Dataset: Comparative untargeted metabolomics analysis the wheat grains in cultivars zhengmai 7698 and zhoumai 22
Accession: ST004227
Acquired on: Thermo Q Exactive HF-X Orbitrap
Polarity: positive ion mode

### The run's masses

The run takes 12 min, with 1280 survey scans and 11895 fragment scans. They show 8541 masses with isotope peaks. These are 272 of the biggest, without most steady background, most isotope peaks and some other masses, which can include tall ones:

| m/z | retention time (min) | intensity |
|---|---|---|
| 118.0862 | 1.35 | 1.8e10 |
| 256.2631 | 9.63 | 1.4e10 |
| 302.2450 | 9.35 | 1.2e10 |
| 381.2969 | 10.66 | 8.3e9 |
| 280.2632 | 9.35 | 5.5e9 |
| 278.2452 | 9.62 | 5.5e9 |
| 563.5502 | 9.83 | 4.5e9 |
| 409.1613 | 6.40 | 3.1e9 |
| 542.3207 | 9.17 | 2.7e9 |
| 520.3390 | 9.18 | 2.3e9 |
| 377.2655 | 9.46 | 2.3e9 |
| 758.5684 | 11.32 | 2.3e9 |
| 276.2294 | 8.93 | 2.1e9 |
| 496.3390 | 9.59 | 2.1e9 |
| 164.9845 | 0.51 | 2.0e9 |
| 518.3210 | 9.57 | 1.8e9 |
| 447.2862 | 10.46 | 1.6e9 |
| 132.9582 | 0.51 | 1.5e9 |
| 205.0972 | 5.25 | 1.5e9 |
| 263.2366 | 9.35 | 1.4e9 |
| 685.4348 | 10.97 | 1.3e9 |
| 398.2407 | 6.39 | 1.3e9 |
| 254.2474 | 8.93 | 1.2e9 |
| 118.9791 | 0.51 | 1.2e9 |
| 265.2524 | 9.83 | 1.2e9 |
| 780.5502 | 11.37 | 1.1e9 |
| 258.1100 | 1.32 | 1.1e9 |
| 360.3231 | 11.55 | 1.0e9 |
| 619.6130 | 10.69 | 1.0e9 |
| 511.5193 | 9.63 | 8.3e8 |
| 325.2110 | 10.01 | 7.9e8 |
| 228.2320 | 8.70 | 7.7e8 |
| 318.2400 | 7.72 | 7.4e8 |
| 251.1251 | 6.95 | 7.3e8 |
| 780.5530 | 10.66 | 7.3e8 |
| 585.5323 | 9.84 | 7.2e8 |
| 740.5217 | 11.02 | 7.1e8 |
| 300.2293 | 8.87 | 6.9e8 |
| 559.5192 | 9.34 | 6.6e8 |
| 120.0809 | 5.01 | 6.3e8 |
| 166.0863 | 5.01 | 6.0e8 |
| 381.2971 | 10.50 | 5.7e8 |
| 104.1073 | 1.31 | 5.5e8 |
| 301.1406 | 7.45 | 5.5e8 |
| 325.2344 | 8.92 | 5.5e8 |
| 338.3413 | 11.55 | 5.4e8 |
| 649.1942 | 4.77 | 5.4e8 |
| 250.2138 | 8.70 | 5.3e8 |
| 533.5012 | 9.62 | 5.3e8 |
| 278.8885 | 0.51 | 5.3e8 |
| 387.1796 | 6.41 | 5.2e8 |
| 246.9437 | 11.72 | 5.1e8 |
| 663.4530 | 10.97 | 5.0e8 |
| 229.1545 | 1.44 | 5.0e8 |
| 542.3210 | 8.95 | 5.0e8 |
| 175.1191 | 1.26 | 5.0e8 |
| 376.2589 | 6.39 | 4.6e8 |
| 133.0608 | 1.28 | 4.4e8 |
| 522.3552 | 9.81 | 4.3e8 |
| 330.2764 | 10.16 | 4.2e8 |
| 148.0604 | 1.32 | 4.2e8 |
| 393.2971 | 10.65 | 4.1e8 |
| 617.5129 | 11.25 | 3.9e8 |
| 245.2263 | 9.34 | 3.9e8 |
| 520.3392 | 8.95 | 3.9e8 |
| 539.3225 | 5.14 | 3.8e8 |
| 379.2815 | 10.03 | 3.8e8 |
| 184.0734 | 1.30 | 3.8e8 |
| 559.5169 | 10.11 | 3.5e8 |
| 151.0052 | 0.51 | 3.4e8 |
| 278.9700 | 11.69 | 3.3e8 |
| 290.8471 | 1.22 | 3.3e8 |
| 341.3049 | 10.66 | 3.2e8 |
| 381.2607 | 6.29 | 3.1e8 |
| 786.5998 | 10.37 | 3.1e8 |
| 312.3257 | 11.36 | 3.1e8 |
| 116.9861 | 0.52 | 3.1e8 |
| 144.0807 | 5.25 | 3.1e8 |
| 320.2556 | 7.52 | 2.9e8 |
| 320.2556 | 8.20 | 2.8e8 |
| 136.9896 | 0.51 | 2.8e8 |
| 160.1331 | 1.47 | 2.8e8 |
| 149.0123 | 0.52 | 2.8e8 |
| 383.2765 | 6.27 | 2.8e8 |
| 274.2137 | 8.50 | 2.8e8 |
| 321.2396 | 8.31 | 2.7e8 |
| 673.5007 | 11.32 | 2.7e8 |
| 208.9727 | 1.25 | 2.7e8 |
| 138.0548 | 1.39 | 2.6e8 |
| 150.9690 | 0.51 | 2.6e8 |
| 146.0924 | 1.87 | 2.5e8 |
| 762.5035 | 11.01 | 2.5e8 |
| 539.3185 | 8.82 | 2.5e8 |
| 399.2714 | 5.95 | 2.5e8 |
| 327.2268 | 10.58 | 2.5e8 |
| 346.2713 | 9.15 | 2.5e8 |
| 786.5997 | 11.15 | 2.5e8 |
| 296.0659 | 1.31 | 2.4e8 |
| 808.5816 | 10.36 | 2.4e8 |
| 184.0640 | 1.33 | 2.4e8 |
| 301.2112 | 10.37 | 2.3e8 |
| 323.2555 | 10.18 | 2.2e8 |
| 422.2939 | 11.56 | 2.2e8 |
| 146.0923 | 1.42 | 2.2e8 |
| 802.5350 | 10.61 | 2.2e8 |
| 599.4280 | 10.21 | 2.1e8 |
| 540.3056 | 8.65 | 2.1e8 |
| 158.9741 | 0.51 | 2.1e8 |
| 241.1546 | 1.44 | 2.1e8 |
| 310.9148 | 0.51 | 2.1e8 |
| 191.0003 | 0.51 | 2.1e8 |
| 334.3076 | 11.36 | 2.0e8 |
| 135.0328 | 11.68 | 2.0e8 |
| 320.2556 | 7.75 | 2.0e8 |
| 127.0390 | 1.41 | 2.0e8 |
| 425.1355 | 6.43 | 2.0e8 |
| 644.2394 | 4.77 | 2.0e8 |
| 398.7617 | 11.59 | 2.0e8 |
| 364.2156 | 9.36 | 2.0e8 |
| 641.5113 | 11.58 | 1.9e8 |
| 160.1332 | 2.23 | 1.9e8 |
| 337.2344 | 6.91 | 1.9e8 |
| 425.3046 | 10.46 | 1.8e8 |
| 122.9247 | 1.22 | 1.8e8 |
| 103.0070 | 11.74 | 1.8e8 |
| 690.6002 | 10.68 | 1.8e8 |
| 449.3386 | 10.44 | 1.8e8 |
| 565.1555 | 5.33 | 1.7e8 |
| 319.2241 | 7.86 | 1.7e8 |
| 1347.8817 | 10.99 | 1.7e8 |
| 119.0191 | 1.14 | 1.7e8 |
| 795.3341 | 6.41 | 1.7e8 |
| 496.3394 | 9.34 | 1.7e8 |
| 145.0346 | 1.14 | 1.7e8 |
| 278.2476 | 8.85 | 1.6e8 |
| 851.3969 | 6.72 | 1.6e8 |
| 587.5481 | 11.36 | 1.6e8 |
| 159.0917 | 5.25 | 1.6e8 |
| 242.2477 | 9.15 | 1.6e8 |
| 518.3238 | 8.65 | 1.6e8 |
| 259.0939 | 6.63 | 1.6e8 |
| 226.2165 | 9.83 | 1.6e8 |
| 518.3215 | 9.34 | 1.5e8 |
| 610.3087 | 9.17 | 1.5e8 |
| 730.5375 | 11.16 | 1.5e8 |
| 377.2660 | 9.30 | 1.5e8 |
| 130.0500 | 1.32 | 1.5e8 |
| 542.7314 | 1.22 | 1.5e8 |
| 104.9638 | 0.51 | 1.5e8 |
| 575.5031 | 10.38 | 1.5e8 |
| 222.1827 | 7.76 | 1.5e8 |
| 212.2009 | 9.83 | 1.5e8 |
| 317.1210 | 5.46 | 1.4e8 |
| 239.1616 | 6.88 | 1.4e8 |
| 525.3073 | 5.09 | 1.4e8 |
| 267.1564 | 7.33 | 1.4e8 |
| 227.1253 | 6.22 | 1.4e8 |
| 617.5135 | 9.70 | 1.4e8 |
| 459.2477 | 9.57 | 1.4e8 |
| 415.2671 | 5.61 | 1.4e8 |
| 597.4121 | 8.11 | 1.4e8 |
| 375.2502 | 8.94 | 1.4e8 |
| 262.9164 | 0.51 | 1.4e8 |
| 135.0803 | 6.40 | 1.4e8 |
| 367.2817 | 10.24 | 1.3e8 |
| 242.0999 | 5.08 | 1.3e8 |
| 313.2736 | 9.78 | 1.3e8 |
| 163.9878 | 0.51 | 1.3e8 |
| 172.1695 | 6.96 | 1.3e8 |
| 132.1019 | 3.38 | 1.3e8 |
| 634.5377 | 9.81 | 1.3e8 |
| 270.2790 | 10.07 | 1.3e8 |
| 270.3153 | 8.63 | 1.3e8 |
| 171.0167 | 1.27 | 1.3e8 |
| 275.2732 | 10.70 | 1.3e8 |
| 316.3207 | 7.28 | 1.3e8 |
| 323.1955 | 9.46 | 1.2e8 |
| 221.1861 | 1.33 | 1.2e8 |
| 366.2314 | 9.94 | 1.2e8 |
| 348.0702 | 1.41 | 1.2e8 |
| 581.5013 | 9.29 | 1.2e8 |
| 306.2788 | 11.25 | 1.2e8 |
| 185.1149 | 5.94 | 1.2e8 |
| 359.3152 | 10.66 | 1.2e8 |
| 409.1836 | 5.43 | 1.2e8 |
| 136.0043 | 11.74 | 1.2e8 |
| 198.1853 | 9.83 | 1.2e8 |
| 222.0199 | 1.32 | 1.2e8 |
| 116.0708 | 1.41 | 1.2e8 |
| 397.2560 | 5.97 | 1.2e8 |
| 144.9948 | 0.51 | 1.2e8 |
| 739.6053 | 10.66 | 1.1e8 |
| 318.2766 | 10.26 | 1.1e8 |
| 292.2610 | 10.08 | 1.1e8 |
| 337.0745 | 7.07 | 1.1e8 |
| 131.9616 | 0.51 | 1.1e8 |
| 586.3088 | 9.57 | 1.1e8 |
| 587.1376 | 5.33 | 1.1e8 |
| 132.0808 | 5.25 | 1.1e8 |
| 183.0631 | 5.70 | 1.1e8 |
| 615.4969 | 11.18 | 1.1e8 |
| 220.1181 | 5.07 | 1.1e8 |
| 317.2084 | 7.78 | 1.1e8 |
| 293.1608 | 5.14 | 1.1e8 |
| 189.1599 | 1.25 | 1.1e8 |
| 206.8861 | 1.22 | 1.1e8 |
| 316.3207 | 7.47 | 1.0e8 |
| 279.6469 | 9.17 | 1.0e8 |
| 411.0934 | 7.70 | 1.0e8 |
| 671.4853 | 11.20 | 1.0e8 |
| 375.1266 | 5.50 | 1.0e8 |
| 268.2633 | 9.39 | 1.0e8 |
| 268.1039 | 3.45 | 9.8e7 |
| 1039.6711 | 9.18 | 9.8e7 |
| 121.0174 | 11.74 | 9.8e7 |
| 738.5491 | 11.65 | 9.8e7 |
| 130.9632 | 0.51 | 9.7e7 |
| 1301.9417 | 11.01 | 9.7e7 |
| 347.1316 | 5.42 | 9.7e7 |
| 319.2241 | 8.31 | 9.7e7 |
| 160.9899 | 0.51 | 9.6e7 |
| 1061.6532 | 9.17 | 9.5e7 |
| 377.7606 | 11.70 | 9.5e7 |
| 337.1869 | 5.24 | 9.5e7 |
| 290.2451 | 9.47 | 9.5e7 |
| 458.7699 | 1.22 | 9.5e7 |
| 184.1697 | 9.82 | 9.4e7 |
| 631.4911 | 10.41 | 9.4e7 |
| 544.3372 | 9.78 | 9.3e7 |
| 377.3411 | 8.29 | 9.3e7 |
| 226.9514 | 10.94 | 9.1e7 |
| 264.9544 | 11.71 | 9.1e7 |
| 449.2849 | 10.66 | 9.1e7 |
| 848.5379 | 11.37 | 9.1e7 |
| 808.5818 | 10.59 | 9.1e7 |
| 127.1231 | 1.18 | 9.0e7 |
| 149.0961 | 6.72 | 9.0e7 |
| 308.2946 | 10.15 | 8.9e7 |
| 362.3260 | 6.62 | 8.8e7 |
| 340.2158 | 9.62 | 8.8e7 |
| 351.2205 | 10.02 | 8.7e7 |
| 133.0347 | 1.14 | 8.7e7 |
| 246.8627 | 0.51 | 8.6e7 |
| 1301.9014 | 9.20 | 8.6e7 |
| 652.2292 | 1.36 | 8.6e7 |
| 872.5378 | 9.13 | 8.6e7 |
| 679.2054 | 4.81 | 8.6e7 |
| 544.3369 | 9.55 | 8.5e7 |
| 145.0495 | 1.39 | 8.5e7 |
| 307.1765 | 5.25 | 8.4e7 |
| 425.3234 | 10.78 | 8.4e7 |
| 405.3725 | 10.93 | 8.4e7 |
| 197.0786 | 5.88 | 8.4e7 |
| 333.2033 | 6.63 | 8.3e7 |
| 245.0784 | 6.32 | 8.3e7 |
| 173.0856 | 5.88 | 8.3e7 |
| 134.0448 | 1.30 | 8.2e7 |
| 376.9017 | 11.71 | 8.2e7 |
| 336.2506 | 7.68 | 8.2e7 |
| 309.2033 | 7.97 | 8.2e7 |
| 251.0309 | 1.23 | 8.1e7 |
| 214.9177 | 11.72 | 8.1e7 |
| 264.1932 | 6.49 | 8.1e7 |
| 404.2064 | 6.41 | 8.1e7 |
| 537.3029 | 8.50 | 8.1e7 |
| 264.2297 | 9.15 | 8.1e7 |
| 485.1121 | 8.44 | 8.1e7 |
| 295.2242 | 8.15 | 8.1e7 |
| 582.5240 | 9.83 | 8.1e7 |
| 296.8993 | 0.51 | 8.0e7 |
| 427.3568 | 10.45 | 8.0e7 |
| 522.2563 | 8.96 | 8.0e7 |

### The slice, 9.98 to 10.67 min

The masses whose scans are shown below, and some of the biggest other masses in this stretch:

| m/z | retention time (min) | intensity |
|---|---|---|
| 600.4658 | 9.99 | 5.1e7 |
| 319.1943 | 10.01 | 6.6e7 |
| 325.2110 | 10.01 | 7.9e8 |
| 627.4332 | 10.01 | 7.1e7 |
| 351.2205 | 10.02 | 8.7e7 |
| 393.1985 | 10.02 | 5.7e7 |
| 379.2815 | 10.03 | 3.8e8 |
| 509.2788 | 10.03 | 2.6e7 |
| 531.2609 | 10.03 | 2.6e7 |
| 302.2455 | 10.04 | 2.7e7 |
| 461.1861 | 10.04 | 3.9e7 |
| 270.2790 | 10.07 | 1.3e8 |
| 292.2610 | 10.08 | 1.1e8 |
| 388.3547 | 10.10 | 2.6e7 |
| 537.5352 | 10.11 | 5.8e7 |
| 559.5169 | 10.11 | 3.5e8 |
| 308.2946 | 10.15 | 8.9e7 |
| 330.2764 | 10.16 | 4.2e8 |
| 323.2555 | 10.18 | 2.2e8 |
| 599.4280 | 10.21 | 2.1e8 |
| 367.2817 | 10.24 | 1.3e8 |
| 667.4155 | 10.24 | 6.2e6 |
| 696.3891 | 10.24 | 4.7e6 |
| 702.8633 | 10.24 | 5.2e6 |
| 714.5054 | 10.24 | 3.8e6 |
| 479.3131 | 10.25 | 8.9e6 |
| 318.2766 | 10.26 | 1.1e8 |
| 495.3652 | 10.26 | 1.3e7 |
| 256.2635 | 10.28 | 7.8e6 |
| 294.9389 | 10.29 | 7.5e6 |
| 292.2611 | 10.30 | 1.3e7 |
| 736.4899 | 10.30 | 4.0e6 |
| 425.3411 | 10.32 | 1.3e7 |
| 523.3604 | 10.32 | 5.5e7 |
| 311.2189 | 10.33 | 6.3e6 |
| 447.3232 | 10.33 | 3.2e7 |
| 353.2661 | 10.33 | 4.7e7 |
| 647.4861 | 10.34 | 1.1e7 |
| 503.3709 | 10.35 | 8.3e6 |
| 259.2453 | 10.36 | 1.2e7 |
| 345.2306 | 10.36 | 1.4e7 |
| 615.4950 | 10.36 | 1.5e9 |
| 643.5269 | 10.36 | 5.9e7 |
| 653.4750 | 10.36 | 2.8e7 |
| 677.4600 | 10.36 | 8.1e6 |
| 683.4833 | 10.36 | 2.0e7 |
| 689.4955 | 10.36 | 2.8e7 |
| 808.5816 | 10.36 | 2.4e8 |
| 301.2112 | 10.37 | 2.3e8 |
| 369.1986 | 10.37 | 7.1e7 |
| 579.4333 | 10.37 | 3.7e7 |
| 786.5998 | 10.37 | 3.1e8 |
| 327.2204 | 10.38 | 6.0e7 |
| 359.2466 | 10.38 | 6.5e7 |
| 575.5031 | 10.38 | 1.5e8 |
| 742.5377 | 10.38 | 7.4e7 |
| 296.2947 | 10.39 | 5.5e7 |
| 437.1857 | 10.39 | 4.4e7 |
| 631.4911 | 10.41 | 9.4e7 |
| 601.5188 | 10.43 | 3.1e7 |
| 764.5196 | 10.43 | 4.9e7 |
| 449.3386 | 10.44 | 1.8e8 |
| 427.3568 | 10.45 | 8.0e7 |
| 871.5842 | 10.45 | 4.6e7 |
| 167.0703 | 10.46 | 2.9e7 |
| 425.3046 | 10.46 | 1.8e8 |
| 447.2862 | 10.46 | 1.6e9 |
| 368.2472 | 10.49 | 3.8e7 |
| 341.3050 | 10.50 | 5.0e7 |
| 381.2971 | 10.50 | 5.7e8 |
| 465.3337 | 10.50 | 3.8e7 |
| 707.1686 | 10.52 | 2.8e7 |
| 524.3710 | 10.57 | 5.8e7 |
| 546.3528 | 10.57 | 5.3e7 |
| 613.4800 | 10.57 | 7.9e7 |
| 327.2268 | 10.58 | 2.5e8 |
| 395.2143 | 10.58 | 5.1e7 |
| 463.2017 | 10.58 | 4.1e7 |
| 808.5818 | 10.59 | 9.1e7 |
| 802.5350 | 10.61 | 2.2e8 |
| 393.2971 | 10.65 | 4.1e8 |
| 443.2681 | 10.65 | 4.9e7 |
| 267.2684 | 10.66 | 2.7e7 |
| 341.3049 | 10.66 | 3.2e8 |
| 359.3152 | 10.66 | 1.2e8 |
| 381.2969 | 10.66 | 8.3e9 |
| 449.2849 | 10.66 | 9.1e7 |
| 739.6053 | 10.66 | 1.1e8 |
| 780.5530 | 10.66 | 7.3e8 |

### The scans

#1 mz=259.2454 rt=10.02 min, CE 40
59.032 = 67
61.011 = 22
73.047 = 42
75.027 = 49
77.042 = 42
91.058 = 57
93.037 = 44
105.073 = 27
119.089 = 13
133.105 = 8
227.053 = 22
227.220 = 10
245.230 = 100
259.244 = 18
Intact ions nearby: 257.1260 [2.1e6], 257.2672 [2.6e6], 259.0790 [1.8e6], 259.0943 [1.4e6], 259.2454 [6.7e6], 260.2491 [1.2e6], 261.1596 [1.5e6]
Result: Unassigned.

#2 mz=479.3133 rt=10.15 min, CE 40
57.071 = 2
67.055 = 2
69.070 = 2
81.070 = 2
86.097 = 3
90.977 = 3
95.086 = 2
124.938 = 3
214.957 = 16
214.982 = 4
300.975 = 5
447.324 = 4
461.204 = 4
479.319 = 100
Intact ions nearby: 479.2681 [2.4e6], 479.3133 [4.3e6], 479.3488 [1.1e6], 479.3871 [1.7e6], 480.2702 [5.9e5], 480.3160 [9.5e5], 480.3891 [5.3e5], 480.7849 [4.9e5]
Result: Low-mass fragments fit 95.086 C7H11+, 86.097 C5H12N+, 81.070 C6H9+, 69.070 C5H9+, 67.055 C5H7+, 57.071 C4H9+. The spectrum may be mixed.

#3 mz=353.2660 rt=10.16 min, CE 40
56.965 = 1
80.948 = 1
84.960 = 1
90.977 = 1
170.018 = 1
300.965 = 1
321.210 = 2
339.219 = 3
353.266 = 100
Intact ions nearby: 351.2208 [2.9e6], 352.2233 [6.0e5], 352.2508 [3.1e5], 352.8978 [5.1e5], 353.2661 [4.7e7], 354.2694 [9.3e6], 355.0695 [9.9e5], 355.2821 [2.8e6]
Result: Tentative composition C19H38NaO4+. This scan alone may not settle the call.

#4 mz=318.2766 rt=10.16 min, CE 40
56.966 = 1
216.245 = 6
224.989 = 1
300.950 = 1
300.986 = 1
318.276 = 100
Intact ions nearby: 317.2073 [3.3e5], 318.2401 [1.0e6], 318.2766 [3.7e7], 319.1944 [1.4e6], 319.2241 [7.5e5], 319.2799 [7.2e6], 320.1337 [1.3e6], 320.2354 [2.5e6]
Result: Ion formula C19H37NNaO+; adduct and structure open. Another ion of the same compound would help confirm this.

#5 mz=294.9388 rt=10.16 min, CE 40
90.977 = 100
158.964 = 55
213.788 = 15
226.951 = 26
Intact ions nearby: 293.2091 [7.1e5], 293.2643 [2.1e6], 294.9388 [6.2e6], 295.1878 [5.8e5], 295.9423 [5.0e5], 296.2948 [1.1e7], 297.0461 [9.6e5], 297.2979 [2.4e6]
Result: Likely salt cluster ion. Confidence 0.80.

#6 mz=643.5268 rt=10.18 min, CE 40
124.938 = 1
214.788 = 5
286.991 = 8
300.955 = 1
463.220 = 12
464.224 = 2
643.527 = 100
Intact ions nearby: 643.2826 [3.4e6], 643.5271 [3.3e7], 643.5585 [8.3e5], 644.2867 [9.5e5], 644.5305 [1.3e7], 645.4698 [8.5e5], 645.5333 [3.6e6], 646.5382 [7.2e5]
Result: Tentative composition C39H72NaO5+. This scan alone may not settle the call.

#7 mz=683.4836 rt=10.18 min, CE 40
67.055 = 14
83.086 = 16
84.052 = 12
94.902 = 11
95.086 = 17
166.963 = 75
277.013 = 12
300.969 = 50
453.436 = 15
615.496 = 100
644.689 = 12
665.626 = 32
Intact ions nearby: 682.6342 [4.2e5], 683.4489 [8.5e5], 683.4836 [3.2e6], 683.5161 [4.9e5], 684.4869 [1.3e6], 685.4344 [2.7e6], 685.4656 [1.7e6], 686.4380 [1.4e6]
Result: Low-mass fragments fit 95.086 C7H11+, 83.086 C6H11+.

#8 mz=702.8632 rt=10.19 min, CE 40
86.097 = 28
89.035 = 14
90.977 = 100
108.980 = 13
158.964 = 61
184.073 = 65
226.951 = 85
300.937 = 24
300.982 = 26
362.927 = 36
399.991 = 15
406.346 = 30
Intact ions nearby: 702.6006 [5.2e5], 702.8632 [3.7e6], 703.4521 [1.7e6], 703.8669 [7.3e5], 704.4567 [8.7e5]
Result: Likely salt cluster ion. This scan alone may not settle the call. Confidence 0.72.

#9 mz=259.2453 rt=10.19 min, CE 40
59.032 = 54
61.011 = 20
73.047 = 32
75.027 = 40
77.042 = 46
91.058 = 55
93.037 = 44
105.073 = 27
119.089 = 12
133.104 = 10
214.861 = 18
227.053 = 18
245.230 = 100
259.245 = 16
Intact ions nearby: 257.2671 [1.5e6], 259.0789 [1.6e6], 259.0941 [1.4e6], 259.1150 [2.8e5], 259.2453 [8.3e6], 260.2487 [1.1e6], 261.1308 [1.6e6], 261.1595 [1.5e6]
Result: Unassigned.

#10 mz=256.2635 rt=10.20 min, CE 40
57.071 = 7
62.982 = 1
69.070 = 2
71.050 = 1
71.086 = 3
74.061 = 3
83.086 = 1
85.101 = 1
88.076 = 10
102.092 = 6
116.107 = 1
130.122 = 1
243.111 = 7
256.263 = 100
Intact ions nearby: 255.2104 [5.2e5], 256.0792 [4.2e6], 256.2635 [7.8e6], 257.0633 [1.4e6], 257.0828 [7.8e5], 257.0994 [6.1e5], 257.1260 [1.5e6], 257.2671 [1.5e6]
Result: Likely Palmitamide, CCCCCCCCCCCCCCCC(N)=O or a close isomer (C16H33NO, [M+H]+). Confidence 0.86. Likely class: Fatty Acyls.
Peak formulas, by exact mass: m/z 256.263 C16H34NO+ precursor; m/z 130.122 C7H16NO+; m/z 116.107 C6H14NO+; m/z 102.092 C5H12NO+; m/z 88.076 C4H10NO+; m/z 85.101 C6H13+; m/z 83.086 C6H11+; m/z 74.061 C3H8NO+; m/z 71.086 C5H11+; m/z 71.050 C4H7O+; m/z 69.070 C5H9+; m/z 57.071 C4H9+

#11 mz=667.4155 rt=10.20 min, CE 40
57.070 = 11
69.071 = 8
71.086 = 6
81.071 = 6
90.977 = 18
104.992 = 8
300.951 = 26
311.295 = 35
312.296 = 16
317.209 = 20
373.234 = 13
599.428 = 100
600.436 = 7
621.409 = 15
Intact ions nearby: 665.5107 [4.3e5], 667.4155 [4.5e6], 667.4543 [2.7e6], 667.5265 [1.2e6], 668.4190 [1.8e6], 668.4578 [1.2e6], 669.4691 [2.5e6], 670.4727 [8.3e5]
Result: Losses from the precursor: CH2O2 to 621.409. Low-mass fragments fit 81.071 C6H9+, 71.086 C5H11+, 69.071 C5H9+, 57.070 C4H9+.

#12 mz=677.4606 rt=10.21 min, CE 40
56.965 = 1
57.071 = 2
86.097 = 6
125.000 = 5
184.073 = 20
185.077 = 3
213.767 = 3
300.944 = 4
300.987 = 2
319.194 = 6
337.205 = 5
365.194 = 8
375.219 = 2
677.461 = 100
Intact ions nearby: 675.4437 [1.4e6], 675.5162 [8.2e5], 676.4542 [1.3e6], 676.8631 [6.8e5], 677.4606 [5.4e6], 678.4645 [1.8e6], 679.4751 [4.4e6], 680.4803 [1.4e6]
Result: Low-mass fragments fit 86.097 C5H12N+, 57.071 C4H9+. Candidate ion formulas, none certain: C33H66N4O8P+ 0.18.

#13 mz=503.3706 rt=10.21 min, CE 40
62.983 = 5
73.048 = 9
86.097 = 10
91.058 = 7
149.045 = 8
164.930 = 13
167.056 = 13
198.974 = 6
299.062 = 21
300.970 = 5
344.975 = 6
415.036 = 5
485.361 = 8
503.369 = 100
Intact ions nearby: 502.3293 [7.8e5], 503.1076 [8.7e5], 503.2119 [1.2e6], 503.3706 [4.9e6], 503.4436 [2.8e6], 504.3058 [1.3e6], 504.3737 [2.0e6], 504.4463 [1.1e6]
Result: Losses from the precursor: H2O to 485.361. Low-mass fragments fit 86.097 C5H12N+. The spectrum may be mixed.

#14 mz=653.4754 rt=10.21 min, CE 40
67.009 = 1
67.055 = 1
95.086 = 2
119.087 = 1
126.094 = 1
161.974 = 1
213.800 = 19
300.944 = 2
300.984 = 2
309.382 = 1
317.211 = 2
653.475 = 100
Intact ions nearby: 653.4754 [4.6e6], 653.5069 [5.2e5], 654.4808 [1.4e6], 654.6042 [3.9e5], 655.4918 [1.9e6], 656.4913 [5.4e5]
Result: Tentative composition C39H66NaO6+. This scan alone may not settle the call.

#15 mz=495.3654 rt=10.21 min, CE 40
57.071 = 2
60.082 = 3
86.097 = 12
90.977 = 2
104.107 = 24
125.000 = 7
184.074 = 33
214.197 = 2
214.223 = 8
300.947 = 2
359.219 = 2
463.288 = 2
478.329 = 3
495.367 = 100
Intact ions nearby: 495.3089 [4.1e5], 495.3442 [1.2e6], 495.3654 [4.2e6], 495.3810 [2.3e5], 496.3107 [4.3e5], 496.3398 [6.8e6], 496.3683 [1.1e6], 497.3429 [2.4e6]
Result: Low-mass fragments fit 104.107 C5H14NO+, 86.097 C5H12N+, 60.082 C3H10N+, 57.071 C4H9+.

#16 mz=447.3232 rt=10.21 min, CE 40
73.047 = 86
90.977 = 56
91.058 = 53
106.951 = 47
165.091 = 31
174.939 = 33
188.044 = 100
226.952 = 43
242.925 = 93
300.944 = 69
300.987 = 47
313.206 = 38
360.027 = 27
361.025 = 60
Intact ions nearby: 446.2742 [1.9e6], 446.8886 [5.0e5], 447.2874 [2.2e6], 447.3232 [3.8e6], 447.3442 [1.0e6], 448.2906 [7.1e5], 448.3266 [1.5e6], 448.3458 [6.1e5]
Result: Unassigned. The spectrum may be mixed.

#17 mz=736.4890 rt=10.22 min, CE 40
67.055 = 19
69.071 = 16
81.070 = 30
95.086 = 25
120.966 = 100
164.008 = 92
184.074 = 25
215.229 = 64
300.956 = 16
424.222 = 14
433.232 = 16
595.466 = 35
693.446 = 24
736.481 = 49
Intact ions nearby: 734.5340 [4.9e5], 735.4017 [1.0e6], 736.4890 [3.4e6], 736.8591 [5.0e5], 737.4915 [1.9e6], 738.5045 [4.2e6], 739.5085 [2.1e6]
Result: Ion formula C39H72NNaO8P+; adduct and structure open. Confidence 0.96. Likely class: Glycerophospholipids.
Peak formulas, by exact mass: m/z 693.446 C37H67NaO8P+ loss of C2H5N; m/z 433.232 C19H39NaO7P+; m/z 424.222 C20H36NNaO5P+; m/z 164.008 C2H8NNaO4P+; m/z 95.086 C7H11+; m/z 81.070 C6H9+; m/z 69.071 C5H9+; m/z 67.055 C5H7+

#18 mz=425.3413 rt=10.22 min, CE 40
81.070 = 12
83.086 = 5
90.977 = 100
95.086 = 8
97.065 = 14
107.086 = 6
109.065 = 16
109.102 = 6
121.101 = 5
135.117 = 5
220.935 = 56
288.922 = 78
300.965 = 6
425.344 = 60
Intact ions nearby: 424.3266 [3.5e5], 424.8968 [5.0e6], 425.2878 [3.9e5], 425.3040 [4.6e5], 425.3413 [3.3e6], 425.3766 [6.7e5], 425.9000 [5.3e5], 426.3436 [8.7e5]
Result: Tentative composition C29H45O2+. This scan alone may not settle the call. Much of the strong signal is not assigned to this ion. The spectrum may be mixed.

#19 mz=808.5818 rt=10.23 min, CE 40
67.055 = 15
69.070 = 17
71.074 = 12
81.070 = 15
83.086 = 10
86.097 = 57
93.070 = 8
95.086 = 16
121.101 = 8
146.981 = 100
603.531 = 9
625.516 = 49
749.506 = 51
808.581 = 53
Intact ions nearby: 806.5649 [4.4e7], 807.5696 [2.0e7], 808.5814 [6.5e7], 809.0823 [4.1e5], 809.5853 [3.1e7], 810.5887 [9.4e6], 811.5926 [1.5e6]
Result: Tentative composition C44H84NNaO8P+. Confidence 0.77. Likely class: Glycerophospholipids.
Peak formulas, by exact mass: m/z 808.581 C44H84NNaO8P+ precursor; m/z 603.531 C37H72NaO4+; m/z 146.981 C2H5NaO4P+; m/z 121.101 C9H13+; m/z 95.086 C7H11+; m/z 93.070 C7H9+; m/z 86.097 C5H12N+; m/z 83.086 C6H11+; m/z 81.070 C6H9+; m/z 69.070 C5H9+; m/z 67.055 C5H7+

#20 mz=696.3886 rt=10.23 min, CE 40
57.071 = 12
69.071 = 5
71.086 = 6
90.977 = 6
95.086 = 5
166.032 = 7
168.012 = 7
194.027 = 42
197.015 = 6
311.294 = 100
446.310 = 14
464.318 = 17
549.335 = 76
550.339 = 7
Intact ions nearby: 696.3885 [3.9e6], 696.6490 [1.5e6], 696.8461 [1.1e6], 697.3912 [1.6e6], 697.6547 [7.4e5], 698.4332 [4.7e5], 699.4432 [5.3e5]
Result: Low-mass fragments fit 95.086 C7H11+, 71.086 C5H11+, 69.071 C5H9+, 57.071 C4H9+.

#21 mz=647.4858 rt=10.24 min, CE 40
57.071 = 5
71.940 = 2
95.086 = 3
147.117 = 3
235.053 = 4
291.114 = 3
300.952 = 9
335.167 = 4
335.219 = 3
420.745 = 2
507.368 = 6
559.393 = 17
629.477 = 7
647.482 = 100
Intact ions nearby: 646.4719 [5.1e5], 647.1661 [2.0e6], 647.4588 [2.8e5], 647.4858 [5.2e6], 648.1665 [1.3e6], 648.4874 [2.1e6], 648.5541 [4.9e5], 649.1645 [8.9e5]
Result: Losses from the precursor: H2O to 629.477. Low-mass fragments fit 147.117 C11H15+, 95.086 C7H11+, 57.071 C4H9+.

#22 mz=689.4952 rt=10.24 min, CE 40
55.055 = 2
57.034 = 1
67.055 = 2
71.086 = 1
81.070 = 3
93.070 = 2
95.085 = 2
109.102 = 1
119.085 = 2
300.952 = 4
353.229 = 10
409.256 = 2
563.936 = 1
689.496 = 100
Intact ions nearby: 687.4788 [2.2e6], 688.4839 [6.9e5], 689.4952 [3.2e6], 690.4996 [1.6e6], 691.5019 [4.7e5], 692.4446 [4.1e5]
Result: C39H70NaO8+; most likely C39H70O8 as [M+Na]+. No structure assigned. Confidence 0.78.
Peak formulas, by exact mass: m/z 689.496 C39H70NaO8+ precursor; m/z 409.256 C21H38NaO6+; m/z 353.229 C18H34NaO5+; m/z 119.085 C9H11+; m/z 109.102 C8H13+; m/z 95.085 C7H11+; m/z 93.070 C7H9+; m/z 81.070 C6H9+; m/z 71.086 C5H11+; m/z 67.055 C5H7+; m/z 57.034 C3H5O+; m/z 55.055 C4H7+

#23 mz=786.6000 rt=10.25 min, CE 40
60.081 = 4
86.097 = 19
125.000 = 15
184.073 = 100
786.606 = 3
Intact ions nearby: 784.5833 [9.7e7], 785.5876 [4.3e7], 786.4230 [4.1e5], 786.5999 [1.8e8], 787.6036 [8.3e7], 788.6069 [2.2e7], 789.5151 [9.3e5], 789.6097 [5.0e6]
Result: PC 36:2, C44H84NO8P, [M+H]+; phosphatidylcholine by its class-specific fragments.
Peak formulas, by exact mass: m/z 786.606 C44H85NO8P+ precursor; m/z 184.073 C5H15NO4P+; m/z 125.000 C2H6O4P+; m/z 86.097 C5H12N+

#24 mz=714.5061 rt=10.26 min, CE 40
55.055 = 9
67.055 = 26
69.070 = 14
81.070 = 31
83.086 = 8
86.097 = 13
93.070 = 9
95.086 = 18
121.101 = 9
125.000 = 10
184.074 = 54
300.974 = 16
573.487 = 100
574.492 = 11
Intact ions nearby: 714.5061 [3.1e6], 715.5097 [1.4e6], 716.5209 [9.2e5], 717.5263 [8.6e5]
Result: Tentative composition C39H73NO8P+. This scan alone may not settle the call. Confidence 0.73.
Peak formulas, by exact mass: m/z 573.487 C37H65O4+; m/z 184.074 C5H15NO4P+; m/z 125.000 C2H6O4P+; m/z 121.101 C9H13+; m/z 95.086 C7H11+; m/z 93.070 C7H9+; m/z 86.097 C5H12N+; m/z 83.086 C6H11+; m/z 81.070 C6H9+; m/z 69.070 C5H9+; m/z 67.055 C5H7+; m/z 55.055 C4H7+

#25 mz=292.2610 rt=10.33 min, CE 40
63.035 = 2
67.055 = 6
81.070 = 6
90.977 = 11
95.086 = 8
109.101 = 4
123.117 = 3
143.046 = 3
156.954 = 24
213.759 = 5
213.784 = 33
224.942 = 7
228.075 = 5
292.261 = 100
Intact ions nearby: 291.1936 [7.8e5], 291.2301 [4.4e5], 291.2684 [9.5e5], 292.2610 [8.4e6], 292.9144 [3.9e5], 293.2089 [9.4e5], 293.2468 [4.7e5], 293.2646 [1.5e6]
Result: Ion formula C17H35NNaO+; adduct and structure open. Another ion of the same compound would help confirm this.

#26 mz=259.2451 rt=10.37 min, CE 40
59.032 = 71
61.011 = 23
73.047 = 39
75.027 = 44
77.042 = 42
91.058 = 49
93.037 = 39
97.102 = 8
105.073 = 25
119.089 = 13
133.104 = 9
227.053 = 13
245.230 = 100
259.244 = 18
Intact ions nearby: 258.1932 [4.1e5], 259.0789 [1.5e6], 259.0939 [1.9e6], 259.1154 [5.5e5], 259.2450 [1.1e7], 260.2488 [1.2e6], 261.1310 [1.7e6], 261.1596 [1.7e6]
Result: No confident match or formula.

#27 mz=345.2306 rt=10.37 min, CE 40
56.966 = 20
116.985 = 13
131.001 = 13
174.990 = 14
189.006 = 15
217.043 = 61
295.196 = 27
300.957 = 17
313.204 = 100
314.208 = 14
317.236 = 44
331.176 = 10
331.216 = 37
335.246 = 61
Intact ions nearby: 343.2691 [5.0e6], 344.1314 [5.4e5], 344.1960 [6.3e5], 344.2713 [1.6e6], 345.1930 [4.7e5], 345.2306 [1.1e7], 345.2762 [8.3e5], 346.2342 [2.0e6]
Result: Losses from the precursor: CO to 317.236, CH4O to 313.204.

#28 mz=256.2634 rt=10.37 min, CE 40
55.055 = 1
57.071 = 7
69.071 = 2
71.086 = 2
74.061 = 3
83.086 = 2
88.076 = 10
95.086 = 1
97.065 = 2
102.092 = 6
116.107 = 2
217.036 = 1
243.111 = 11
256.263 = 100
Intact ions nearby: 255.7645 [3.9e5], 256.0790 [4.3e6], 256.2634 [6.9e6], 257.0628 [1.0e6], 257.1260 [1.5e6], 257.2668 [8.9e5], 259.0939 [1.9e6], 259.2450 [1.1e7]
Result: Likely Palmitamide, CCCCCCCCCCCCCCCC(N)=O or a close isomer (C16H33NO, [M+H]+). Confidence 0.84. Likely class: Fatty Acyls.
Peak formulas, by exact mass: m/z 256.263 C16H34NO+ precursor; m/z 116.107 C6H14NO+; m/z 102.092 C5H12NO+; m/z 97.065 C6H9O+; m/z 95.086 C7H11+; m/z 88.076 C4H10NO+; m/z 83.086 C6H11+; m/z 74.061 C3H8NO+; m/z 71.086 C5H11+; m/z 69.071 C5H9+; m/z 57.071 C4H9+; m/z 55.055 C4H7+

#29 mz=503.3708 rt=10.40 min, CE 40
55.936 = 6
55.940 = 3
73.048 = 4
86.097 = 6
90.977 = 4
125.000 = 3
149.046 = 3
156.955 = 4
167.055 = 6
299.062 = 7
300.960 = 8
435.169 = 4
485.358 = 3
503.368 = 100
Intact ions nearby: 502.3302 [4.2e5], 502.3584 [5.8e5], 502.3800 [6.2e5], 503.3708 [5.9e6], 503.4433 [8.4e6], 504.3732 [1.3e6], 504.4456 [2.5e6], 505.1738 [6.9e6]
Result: Low-mass fragments fit 86.097 C5H12N+. The spectrum may be mixed.

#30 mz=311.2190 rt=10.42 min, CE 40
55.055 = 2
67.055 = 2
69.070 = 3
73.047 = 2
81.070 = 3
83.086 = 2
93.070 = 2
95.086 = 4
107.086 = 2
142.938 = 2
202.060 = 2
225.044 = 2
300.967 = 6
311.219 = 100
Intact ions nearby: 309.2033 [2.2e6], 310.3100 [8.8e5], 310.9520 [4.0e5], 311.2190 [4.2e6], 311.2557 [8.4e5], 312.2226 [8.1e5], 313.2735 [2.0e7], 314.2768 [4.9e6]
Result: C16H32NaO4+; most likely C16H32O4 as [M+Na]+. No structure assigned. This scan alone may not settle the call. Confidence 0.75.
Peak formulas, by exact mass: m/z 311.219 C16H32NaO4+ precursor; m/z 107.086 C8H11+; m/z 95.086 C7H11+; m/z 93.070 C7H9+; m/z 83.086 C6H11+; m/z 81.070 C6H9+; m/z 69.070 C5H9+; m/z 67.055 C5H7+; m/z 55.055 C4H7+

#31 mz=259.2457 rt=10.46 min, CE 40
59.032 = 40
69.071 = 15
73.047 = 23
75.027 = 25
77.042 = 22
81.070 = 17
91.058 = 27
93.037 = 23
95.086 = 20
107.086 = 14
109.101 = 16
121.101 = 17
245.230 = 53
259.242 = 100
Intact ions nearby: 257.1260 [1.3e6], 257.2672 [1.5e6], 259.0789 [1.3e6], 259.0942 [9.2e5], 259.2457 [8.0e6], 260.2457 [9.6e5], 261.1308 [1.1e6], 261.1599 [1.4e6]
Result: Unassigned.

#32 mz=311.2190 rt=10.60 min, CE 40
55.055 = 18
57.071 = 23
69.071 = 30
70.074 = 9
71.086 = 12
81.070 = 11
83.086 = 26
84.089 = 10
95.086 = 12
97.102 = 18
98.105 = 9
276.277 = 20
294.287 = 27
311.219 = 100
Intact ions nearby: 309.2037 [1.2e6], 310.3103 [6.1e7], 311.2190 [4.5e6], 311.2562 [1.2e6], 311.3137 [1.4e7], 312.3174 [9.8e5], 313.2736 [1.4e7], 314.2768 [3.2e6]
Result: Tentative composition C16H32NaO4+. Confidence 0.76. The spectrum may be mixed.
Peak formulas, by exact mass: m/z 311.219 C16H32NaO4+ precursor; m/z 97.102 C7H13+; m/z 95.086 C7H11+; m/z 83.086 C6H11+; m/z 81.070 C6H9+; m/z 71.086 C5H11+; m/z 69.071 C5H9+; m/z 57.071 C4H9+; m/z 55.055 C4H7+

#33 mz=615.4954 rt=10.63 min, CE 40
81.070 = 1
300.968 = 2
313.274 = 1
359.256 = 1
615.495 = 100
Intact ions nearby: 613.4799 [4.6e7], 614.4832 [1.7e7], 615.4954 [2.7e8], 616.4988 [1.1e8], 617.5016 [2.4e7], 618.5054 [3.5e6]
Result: Ion formula C37H68NaO5+; adduct and structure open. This scan alone may not settle the call.

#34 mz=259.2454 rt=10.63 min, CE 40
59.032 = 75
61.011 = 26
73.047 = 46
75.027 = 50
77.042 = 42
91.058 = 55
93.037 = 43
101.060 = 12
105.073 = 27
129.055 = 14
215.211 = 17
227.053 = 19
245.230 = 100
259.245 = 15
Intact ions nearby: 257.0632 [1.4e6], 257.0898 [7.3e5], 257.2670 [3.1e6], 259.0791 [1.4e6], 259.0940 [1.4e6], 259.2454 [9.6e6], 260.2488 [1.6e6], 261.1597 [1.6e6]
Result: No annotation.

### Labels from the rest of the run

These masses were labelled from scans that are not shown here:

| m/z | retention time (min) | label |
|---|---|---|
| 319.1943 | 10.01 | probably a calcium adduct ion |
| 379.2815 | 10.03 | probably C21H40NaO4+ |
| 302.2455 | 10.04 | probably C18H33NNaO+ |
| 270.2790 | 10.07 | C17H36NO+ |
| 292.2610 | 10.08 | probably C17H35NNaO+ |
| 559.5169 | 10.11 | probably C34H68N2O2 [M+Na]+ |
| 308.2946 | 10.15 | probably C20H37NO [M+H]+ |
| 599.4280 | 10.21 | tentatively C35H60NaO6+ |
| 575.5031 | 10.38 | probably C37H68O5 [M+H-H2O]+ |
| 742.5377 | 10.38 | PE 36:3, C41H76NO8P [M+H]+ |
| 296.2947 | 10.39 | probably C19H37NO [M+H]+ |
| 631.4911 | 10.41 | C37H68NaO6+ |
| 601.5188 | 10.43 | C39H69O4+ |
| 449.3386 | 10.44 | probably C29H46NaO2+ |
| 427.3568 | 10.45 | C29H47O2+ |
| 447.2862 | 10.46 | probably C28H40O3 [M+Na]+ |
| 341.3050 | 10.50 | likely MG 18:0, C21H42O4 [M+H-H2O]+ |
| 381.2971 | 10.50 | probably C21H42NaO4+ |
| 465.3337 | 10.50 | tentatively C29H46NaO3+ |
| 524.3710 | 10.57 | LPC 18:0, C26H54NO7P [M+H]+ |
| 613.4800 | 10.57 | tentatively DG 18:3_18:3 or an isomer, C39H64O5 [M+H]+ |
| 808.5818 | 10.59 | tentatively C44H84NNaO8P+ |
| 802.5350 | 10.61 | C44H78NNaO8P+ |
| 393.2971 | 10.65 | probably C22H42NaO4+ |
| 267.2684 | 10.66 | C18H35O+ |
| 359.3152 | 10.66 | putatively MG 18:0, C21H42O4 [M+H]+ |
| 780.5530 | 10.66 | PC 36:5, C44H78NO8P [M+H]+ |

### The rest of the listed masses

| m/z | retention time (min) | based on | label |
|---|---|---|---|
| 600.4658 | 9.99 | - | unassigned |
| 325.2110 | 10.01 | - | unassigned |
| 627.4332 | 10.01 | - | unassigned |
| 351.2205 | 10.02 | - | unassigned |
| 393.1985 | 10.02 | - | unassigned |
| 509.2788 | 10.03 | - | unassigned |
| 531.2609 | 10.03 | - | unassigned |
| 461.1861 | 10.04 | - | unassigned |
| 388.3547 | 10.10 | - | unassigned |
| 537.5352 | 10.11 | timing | probably [M+H]+ of the molecule that gives 559.5169 (C34H68N2O2) |
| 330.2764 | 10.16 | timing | probably [M+Na]+ of the molecule that gives 308.2946 (C20H37NO) |
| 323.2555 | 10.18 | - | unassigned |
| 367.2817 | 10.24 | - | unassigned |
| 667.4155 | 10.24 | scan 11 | unassigned |
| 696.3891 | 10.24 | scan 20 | unassigned |
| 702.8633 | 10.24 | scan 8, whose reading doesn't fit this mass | unassigned |
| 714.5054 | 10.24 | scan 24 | tentatively C39H73NO8P+ |
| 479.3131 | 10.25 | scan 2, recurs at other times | unassigned (perhaps background, or a peak's tail) |
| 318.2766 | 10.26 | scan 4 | probably C19H37NNaO+ |
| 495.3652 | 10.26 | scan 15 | unassigned |
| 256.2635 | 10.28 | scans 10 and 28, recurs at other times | likely Palmitamide or an isomer, C16H33NO [M+H]+, usually a lab contaminant (perhaps background, or a peak's tail) |
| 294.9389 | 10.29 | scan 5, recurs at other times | probably a salt cluster ion (perhaps background, or a peak's tail) |
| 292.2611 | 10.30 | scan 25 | probably C17H35NNaO+ |
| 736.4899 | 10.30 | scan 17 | C39H72NNaO8P+ |
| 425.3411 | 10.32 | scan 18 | tentatively C29H45O2+ (the spectrum may be mixed) |
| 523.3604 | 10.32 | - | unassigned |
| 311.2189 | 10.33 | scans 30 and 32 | probably C16H32O4 [M+Na]+ |
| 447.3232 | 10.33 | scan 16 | unassigned |
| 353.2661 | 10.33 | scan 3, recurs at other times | tentatively C19H38NaO4+ (perhaps background, or a peak's tail) |
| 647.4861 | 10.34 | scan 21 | unassigned |
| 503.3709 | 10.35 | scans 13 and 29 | unassigned |
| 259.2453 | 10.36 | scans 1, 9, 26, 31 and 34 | unassigned |
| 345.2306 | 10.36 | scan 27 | unassigned |
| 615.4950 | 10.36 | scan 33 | probably C37H68NaO5+ |
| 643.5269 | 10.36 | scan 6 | tentatively C39H72NaO5+ |
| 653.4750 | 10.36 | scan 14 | tentatively C39H66NaO6+ |
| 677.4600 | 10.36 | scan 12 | unassigned |
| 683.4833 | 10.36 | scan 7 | unassigned |
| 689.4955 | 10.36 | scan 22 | probably C39H70O8 [M+Na]+ |
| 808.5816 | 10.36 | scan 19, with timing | probably [M+Na]+ of the molecule that gives 786.5998 (PC 36:2) |
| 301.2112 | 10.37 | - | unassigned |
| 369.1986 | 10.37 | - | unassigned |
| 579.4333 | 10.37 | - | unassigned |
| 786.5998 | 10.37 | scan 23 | PC 36:2, C44H84NO8P [M+H]+ |
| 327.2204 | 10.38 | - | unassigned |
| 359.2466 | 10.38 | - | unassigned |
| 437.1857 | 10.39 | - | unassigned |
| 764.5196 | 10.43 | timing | probably [M+Na]+ of the molecule that gives 742.5377 (PE 36:3) |
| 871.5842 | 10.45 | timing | probably [2M+Na]+ of the molecule that gives 447.2862 (C28H40O3) |
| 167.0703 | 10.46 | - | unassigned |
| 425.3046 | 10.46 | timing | probably [M+H]+ of the molecule that gives 447.2862 (C28H40O3) |
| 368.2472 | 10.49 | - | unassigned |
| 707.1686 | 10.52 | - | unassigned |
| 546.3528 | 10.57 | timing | probably [M+Na]+ of the molecule that gives 524.3710 (LPC 18:0) |
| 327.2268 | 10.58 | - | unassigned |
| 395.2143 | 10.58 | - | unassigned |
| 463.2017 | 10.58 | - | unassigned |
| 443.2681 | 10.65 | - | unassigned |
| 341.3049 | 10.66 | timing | probably [M+H-H2O]+ of the molecule that gives 359.3152 (putatively MG 18:0) |
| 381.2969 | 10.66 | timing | probably [M+Na]+ of the molecule that gives 359.3152 (putatively MG 18:0) |
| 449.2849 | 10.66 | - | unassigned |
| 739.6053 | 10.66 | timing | probably [2M+Na]+ of the molecule that gives 359.3152 (putatively MG 18:0) |

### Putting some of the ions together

- At 10.11 min, 2 masses probably come from one molecule, C34H68N2O2: 559.5169 [M+Na]+ and 537.5352 [M+H]+.
- At 10.15 min, 2 masses probably come from one molecule, C20H37NO: 308.2946 [M+H]+ and 330.2764 [M+Na]+.
- At 10.37 min, 2 masses probably come from one molecule, PC 36:2 (C44H84NO8P): 786.5998 [M+H]+ and 808.5816 [M+Na]+.
- At 10.38 min, 2 masses probably come from one molecule, PE 36:3 (C41H76NO8P): 742.5377 [M+H]+ and 764.5196 [M+Na]+.
- At 10.46 min, 3 masses probably come from one molecule, C28H40O3: 447.2862 [M+Na]+, 425.3046 [M+H]+ and 871.5842 [2M+Na]+.
- At 10.57 min, 2 masses probably come from one molecule, LPC 18:0 (C26H54NO7P): 524.3710 [M+H]+ and 546.3528 [M+Na]+.
- At 10.66 min, 4 masses probably come from one molecule, putatively MG 18:0 (C21H42O4): 359.3152 [M+H]+, 381.2969 [M+Na]+, 341.3049 [M+H-H2O]+ and 739.6053 [2M+Na]+.